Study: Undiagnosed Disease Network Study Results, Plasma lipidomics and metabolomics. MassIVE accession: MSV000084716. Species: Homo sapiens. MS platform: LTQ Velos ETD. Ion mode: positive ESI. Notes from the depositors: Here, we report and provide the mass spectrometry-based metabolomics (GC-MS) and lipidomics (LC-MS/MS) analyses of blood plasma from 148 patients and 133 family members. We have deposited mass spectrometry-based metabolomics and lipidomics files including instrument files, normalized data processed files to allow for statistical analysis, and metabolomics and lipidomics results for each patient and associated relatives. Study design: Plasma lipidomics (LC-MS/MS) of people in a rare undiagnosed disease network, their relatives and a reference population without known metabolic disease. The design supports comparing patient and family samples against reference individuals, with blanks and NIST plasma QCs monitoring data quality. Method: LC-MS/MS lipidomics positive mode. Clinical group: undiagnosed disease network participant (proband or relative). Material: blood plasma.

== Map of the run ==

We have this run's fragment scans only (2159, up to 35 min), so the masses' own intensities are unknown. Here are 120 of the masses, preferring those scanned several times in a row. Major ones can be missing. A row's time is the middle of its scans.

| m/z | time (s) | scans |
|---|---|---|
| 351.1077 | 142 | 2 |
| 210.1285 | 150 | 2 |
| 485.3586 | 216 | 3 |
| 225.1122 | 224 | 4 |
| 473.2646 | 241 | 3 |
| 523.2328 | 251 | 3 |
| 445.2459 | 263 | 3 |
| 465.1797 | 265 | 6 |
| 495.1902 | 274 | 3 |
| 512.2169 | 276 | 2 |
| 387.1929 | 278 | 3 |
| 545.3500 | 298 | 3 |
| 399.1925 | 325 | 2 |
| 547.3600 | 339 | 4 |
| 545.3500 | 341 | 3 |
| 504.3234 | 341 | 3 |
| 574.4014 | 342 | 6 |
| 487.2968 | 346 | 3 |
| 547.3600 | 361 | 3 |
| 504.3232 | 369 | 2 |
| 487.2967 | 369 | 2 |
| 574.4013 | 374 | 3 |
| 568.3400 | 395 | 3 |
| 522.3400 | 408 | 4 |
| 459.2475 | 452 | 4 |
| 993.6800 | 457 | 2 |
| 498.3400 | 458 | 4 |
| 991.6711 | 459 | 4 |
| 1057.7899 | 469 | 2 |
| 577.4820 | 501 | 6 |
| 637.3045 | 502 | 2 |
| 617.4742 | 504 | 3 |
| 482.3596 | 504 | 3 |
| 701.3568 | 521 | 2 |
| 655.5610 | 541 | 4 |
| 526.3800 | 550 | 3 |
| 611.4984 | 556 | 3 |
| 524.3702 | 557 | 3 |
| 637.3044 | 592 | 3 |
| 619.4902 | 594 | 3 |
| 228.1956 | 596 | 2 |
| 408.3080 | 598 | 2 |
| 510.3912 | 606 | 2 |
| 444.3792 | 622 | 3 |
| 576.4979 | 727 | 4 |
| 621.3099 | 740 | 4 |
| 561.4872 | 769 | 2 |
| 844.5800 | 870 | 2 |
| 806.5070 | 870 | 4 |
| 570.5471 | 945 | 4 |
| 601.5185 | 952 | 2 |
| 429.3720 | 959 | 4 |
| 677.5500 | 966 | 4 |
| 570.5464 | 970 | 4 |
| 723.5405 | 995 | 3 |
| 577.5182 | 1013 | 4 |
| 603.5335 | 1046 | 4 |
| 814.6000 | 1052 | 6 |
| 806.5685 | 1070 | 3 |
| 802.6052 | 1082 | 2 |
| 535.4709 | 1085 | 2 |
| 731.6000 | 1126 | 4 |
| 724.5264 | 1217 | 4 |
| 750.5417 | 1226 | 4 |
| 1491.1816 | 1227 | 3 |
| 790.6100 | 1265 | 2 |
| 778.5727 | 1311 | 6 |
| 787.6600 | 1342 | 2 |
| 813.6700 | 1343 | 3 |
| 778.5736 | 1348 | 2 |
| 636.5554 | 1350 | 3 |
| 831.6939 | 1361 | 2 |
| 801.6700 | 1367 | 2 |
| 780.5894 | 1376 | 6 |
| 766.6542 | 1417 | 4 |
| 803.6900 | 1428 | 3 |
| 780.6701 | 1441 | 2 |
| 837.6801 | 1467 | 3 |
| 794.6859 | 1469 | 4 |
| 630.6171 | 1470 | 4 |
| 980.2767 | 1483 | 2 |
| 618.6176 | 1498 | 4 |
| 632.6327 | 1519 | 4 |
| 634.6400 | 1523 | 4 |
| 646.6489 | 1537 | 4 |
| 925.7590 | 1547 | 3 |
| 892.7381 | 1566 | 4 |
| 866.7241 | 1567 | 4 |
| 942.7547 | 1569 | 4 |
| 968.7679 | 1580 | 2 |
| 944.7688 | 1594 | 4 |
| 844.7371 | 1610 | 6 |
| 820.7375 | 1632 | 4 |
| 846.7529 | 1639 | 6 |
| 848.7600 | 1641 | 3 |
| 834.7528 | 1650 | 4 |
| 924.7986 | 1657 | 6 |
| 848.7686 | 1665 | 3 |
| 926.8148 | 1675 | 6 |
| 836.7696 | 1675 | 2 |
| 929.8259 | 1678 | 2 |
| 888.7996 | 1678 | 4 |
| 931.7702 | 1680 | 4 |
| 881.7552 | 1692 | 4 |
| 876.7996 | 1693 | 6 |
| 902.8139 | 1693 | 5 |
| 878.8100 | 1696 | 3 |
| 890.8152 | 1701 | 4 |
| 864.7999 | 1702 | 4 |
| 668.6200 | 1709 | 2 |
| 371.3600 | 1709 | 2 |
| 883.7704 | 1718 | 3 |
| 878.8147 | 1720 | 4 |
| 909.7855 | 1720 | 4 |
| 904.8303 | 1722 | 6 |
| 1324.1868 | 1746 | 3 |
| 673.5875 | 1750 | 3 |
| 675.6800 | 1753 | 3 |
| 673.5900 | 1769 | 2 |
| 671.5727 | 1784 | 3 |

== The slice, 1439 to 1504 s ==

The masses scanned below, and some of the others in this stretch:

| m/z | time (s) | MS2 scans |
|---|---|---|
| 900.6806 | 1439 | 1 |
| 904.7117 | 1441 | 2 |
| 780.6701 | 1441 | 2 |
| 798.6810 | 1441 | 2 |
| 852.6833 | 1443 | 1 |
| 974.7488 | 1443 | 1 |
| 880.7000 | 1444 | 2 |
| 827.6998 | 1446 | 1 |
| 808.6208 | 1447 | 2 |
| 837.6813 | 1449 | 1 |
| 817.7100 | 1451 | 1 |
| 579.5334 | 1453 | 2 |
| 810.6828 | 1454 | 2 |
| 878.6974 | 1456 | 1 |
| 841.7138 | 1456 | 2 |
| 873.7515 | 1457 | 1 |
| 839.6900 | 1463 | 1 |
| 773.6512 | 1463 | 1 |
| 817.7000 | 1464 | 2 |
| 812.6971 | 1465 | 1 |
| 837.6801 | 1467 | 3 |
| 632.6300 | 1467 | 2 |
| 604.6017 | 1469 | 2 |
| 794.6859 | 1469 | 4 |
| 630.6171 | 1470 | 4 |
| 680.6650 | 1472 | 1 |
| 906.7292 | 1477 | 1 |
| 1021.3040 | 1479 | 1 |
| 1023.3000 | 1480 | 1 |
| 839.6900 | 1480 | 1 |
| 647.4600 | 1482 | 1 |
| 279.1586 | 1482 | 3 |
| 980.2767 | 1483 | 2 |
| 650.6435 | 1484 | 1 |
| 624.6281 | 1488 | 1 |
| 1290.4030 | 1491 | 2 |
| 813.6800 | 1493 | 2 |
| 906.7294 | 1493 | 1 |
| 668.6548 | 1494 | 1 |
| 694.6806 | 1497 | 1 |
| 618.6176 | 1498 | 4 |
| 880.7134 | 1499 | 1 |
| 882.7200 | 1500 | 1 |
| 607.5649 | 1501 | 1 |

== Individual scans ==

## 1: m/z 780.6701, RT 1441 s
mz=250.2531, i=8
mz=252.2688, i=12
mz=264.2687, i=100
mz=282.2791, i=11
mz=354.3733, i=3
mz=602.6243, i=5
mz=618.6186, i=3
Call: Ion C47H90NO7+, likely [M+H-H2O]+ of C47H91NO8; structure open. Likely class: Sphingolipids.
Assigned peaks:
- 250.2531: C17H32N+
- 252.2688: C17H34N+
- 264.2687: C18H34N+
- 282.2791: C18H36NO+
- 602.6243: C41H80NO+ (loss of C6H10O6)

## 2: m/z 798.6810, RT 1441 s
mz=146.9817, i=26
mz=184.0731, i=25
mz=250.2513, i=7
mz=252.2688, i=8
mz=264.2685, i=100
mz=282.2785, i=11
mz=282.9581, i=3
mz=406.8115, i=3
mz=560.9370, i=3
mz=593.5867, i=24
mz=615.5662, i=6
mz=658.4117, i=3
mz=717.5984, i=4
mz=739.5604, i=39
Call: The fragments point to hexosylceramide: HexCer 18:1;O2/23:0, C47H91NO8, [M+H]+. Double-bond positions are not determined.
Assigned peaks:
- 252.2688: C17H34N+
- 264.2685: C18H34N+
- 282.2785: C18H36NO+
- 593.5867: C39H77O3+

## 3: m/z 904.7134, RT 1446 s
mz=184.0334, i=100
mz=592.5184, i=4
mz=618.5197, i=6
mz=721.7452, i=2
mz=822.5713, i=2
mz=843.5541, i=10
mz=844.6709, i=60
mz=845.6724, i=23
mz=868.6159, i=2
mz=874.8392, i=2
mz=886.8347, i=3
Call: Tentative composition C54H99NO7P+. A better scan would help confirm this.

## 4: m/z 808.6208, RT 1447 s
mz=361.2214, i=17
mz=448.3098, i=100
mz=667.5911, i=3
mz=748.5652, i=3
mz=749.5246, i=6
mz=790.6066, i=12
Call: Ion formula C47H87NO7P+; adduct and structure open. Likely class: Glycerophospholipids. A better scan would help confirm this.
Assigned peaks:
- 448.3098: C27H45O3P+•

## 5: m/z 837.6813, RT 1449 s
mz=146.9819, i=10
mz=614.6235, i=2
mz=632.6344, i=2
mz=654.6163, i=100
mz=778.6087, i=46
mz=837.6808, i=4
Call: Likely the lipid SM 42:1;O2 (C47H95N2O6P, [M+Na]+).
Assigned peaks:
- 146.9819: C2H5NaO4P+
- 778.6087: C44H86NNaO6P+ (loss of C3H9N)
- 837.6808: precursor

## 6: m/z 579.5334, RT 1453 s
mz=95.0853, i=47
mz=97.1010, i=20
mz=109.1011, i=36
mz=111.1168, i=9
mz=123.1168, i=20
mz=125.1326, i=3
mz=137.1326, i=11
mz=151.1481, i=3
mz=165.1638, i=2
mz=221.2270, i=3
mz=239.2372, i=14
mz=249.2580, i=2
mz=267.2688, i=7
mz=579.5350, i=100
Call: Ion formula C37H71O4+; adduct and structure open. Likely class: Glycerolipids.
Assigned peaks:
- 95.0853: C7H11+
- 97.1010: C7H13+
- 109.1011: C8H13+
- 111.1168: C8H15+
- 123.1168: C9H15+
- 125.1326: C9H17+
- 137.1326: C10H17+
- 151.1481: C11H19+
- 165.1638: C12H21+
- 221.2270: C16H29+
- 239.2372: C16H31O+
- 249.2580: C18H33+
- 267.2688: C18H35O+
- 579.5350: precursor

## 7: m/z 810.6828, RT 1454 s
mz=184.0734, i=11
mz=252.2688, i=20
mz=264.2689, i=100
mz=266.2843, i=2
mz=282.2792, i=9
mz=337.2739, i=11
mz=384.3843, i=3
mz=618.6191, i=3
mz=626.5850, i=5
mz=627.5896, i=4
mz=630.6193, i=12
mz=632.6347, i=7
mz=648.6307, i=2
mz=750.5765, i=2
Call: Fragments are those of a hexosylceramide. Mass fits HexCer 18:1;O2/24:1, C48H91NO8, as [M+H]+.
Assigned peaks:
- 252.2688: C17H34N+
- 264.2689: C18H34N+
- 282.2792: C18H36NO+
- 337.2739: C21H37O3+
- 630.6193: C42H80NO2+ (loss of C6H12O6)
- 632.6347: C42H82NO2+ (loss of C6H10O6)

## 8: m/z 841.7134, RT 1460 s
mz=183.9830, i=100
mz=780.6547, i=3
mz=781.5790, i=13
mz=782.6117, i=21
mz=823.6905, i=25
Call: Tentative composition C49H98N2O6P+. A better scan would help confirm this. Much of the strong signal is not assigned to this ion.

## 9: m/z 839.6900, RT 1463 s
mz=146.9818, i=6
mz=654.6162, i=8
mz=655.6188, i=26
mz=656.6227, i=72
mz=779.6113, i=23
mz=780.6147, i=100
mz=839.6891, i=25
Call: Tentative composition C47H95N2NaO6P+. What was isolated is the M+2 isotope of that ion.

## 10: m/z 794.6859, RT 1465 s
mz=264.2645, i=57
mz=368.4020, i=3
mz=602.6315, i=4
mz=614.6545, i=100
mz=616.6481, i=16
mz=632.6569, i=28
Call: Tentative composition C48H92NO7+. A better scan would help confirm this.

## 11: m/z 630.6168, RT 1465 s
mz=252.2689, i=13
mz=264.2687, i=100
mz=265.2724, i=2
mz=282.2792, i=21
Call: Level 3: Cer 18:1;O2/24:1 | C42H81NO3 | [M+H-H2O]+.
Assigned peaks:
- 252.2689: C17H34N+
- 264.2687: C18H34N+
- 282.2792: C18H36NO+

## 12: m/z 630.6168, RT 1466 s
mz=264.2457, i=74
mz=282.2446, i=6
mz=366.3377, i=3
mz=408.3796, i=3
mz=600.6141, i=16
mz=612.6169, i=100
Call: Tentative composition C42H80NO2+. A better scan would help confirm this. Much of the strong signal is not assigned to this ion.

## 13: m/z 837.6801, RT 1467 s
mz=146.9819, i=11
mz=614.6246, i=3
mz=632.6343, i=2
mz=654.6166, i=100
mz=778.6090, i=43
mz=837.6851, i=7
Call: Likely the lipid SM 42:1;O2 (C47H95N2O6P, [M+Na]+).
Assigned peaks:
- 146.9819: C2H5NaO4P+
- 778.6090: C44H86NNaO6P+ (loss of C3H9N)
- 837.6851: precursor

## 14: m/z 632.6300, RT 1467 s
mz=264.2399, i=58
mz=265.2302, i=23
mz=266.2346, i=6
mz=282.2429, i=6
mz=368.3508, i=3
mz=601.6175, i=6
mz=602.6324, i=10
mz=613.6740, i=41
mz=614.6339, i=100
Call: Ion formula C42H82NO2+; adduct and structure open. A better scan would help confirm this. Much of the strong signal is not assigned to this ion.

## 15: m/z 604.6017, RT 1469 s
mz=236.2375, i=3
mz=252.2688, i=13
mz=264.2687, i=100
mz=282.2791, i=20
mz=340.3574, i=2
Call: Level 3: Cer 18:1;O2/22:0 | C40H79NO3 | [M+H-H2O]+.
Assigned peaks:
- 252.2688: C17H34N+
- 264.2687: C18H34N+
- 282.2791: C18H36NO+

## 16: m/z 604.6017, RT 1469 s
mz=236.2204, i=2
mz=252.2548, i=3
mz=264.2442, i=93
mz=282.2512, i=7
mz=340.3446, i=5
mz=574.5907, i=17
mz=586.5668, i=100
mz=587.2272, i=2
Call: Likely the lipid Cer 40:1;O2 (C40H79NO3, [M+H-H2O]+). A better scan would help confirm this.
Assigned peaks:
- 574.5907: C39H76NO+ (loss of CH2O)
- 586.5668: C40H74O2+•

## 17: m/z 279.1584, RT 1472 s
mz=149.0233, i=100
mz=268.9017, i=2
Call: Ion C16H23O4+, likely [M+H]+ of C16H22O4; structure open. Likely class: Benzene and substituted derivatives.
Possible structures for C16H22O4 [M+H]+ (probability):
- Diisobutyl phthalate, CC(C)COC(=O)c1ccccc1C(=O)OCC(C)C (0.19)
- Dibutyl phthalate, CCCCOC(=O)c1ccccc1C(=O)OCCCC (0.07)
- Octyl hydrogen phthalate, CCCCCCCCOC(=O)c1ccccc1C(=O)O (0.06)
- not listed (0.68)
Assigned peaks:
- 149.0233: C8H5O3+ (loss of C8H18O)

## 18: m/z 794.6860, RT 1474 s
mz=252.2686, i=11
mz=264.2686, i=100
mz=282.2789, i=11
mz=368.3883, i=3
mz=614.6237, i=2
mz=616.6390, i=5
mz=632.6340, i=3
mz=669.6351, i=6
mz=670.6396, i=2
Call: Ion C48H92NO7+, likely [M+H-H2O]+ of C48H93NO8; structure open. Likely class: Sphingolipids.
Assigned peaks:
- 252.2686: C17H34N+
- 264.2686: C18H34N+
- 282.2789: C18H36NO+
- 616.6390: C42H82NO+ (loss of C6H10O6)

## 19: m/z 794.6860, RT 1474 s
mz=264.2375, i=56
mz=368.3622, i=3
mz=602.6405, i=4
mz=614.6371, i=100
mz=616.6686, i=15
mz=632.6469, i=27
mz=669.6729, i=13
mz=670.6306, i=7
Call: Ion C48H92NO7+, likely [M+H-H2O]+ of C48H93NO8; structure open. Likely class: Sphingolipids. A better scan would help confirm this.
Assigned peaks:
- 669.6729: C43H89O4+ (loss of C5H3NO3)

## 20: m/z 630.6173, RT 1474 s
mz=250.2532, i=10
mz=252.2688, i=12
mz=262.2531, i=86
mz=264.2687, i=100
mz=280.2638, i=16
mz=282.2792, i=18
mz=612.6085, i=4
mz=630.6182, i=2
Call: ceramide; Cer 42:2;O2; C42H81NO3; [M+H-H2O]+.
Assigned peaks:
- 250.2532: C17H32N+
- 252.2688: C17H34N+
- 262.2531: C18H32N+
- 264.2687: C18H34N+
- 280.2638: C18H34NO+
- 282.2792: C18H36NO+
- 630.6182: precursor

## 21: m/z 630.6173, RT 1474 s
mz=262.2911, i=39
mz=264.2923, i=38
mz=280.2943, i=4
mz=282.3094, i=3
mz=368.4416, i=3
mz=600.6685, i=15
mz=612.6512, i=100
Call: Ion formula C42H80NO2+; adduct and structure open. A better scan would help confirm this. Much of the strong signal is not assigned to this ion.

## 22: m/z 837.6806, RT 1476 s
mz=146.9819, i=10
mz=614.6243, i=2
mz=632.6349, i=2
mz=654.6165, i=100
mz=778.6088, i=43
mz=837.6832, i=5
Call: Likely the lipid SM 42:1;O2 (C47H95N2O6P, [M+Na]+).
Assigned peaks:
- 146.9819: C2H5NaO4P+
- 778.6088: C44H86NNaO6P+ (loss of C3H9N)
- 837.6832: precursor

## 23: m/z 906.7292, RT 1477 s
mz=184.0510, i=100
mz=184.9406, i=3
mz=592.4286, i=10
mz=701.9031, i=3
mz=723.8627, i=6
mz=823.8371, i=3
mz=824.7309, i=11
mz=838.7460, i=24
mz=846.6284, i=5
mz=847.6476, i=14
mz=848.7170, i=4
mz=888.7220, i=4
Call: Tentative composition C54H101NO7P+. A better scan would help confirm this.
Assigned peaks:
- 184.0510: C12H8O2+•
- 888.7220: C54H99NO6P+ (loss of H2O)

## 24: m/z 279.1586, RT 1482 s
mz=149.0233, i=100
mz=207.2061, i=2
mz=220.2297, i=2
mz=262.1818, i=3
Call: Ion C16H23O4+, likely [M+H]+ of C16H22O4; structure open. Likely class: Benzene and substituted derivatives.
Possible structures for C16H22O4 [M+H]+ (probability):
- Diisobutyl phthalate, CC(C)COC(=O)c1ccccc1C(=O)OCC(C)C (0.29)
- Dibutyl phthalate, CCCCOC(=O)c1ccccc1C(=O)OCCCC (0.07)
- Octyl hydrogen phthalate, CCCCCCCCOC(=O)c1ccccc1C(=O)O (0.06)
- MEHP, CCCCC(CC)COC(=O)c1ccccc1C(=O)O (0.05)
- not listed (0.53)
Assigned peaks:
- 149.0233: C8H5O3+ (loss of C8H18O)

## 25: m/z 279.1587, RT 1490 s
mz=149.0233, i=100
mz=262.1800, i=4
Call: Ion C16H23O4+, likely [M+H]+ of C16H22O4; structure open. Likely class: Benzene and substituted derivatives.
Possible structures for C16H22O4 [M+H]+ (probability):
- Diisobutyl phthalate, CC(C)COC(=O)c1ccccc1C(=O)OCC(C)C (0.29)
- Dibutyl phthalate, CCCCOC(=O)c1ccccc1C(=O)OCCCC (0.07)
- Octyl hydrogen phthalate, CCCCCCCCOC(=O)c1ccccc1C(=O)O (0.06)
- not listed (0.58)
Assigned peaks:
- 149.0233: C8H5O3+ (loss of C8H18O)

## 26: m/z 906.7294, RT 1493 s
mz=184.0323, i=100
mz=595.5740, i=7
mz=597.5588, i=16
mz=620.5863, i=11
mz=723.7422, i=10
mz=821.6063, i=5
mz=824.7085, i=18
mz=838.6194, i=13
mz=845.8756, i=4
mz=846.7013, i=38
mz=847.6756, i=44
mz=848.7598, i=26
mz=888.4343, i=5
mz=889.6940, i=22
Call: Tentative composition C54H101NO7P+. A better scan would help confirm this.

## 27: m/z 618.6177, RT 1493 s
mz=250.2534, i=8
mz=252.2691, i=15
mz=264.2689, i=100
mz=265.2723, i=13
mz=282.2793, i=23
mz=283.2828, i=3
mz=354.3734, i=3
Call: Level 3: Cer 18:1;O2/23:0 | C41H81NO3 | [M+H-H2O]+. Double-bond positions are not determined.
Assigned peaks:
- 250.2534: C17H32N+
- 252.2691: C17H34N+
- 264.2689: C18H34N+
- 282.2793: C18H36NO+

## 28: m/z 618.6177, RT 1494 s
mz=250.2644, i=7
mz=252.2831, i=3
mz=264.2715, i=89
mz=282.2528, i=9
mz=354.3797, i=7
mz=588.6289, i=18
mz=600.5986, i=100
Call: Ion formula C41H80NO2+; adduct and structure open. A better scan would help confirm this. Much of the strong signal is not assigned to this ion.

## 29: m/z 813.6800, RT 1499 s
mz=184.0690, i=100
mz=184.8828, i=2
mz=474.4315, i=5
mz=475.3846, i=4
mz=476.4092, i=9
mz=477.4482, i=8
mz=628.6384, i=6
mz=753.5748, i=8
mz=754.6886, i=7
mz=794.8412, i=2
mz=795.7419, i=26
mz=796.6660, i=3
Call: Tentative composition C51H90NO6+. What was isolated is the M+1 isotope of that ion.

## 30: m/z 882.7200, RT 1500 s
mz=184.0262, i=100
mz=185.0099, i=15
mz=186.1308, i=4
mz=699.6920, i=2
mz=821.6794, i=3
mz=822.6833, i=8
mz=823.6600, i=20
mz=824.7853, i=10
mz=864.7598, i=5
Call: Tentative composition C52H99NO7P+. What was isolated is the M+2 isotope of that ion.

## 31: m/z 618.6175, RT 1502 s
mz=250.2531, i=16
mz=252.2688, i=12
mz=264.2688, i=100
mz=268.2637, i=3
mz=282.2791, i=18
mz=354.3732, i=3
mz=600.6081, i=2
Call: ceramide; Cer 18:1;O2/23:0; C41H81NO3; [M+H-H2O]+.
Assigned peaks:
- 250.2531: C17H32N+
- 252.2688: C17H34N+
- 264.2688: C18H34N+
- 282.2791: C18H36NO+

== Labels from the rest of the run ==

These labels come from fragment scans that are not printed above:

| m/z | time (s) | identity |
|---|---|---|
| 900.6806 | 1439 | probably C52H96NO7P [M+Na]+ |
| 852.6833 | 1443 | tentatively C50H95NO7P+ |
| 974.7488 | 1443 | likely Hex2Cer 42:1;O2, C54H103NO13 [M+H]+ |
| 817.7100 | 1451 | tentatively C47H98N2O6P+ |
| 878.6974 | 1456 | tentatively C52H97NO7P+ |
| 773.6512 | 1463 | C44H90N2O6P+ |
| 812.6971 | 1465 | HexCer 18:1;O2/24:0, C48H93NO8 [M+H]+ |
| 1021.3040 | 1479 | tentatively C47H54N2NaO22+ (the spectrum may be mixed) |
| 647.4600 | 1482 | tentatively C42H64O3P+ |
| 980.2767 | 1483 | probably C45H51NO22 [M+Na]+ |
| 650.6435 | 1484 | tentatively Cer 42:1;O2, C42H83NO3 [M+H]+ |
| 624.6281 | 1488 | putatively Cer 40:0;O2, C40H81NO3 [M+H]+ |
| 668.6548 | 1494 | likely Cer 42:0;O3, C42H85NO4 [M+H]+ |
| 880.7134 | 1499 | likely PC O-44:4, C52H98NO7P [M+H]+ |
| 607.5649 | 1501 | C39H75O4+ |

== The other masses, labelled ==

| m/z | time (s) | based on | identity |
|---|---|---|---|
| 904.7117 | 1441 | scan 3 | tentatively C54H99NO7P+ |
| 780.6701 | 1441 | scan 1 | probably C47H91NO8 [M+H-H2O]+ |
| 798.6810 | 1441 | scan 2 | HexCer 18:1;O2/23:0, C47H91NO8 [M+H]+ |
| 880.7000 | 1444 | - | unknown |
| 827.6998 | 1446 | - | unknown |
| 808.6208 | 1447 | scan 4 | probably C47H87NO7P+ |
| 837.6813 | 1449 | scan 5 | likely SM 42:1;O2, C47H95N2O6P [M+Na]+ |
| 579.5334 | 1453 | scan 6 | C37H71O4+ |
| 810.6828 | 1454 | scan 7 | HexCer 18:1;O2/24:1, C48H91NO8 [M+H]+ |
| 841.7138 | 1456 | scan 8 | tentatively C49H98N2O6P+ (the spectrum may be mixed) |
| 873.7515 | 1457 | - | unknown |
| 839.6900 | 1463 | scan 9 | perhaps an isotope peak of C47H95N2NaO6P+ |
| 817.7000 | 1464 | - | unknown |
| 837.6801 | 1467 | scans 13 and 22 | likely SM 42:1;O2, C47H95N2O6P [M+Na]+ |
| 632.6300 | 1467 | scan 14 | probably C42H82NO2+ (the spectrum may be mixed) |
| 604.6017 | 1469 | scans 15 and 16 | Cer 18:1;O2/22:0, C40H79NO3 [M+H-H2O]+ |
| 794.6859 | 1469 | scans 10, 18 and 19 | probably C48H93NO8 [M+H-H2O]+ |
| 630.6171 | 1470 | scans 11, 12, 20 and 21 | Cer 18:1;O2/24:1, C42H81NO3 [M+H-H2O]+ |
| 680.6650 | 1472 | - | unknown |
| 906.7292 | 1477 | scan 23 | tentatively C54H101NO7P+ |
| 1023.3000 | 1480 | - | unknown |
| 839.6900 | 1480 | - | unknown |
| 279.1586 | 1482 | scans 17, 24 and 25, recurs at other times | probably C16H22O4 [M+H]+ (perhaps background, or a peak's tail) |
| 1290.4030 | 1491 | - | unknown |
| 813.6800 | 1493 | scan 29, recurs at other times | perhaps an isotope peak of C51H90NO6+ (perhaps background, or a peak's tail) |
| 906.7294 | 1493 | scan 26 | tentatively C54H101NO7P+ |
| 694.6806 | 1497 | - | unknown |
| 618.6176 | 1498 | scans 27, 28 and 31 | Cer 18:1;O2/23:0, C41H81NO3 [M+H-H2O]+ |
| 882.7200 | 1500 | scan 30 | perhaps an isotope peak of C52H99NO7P+ |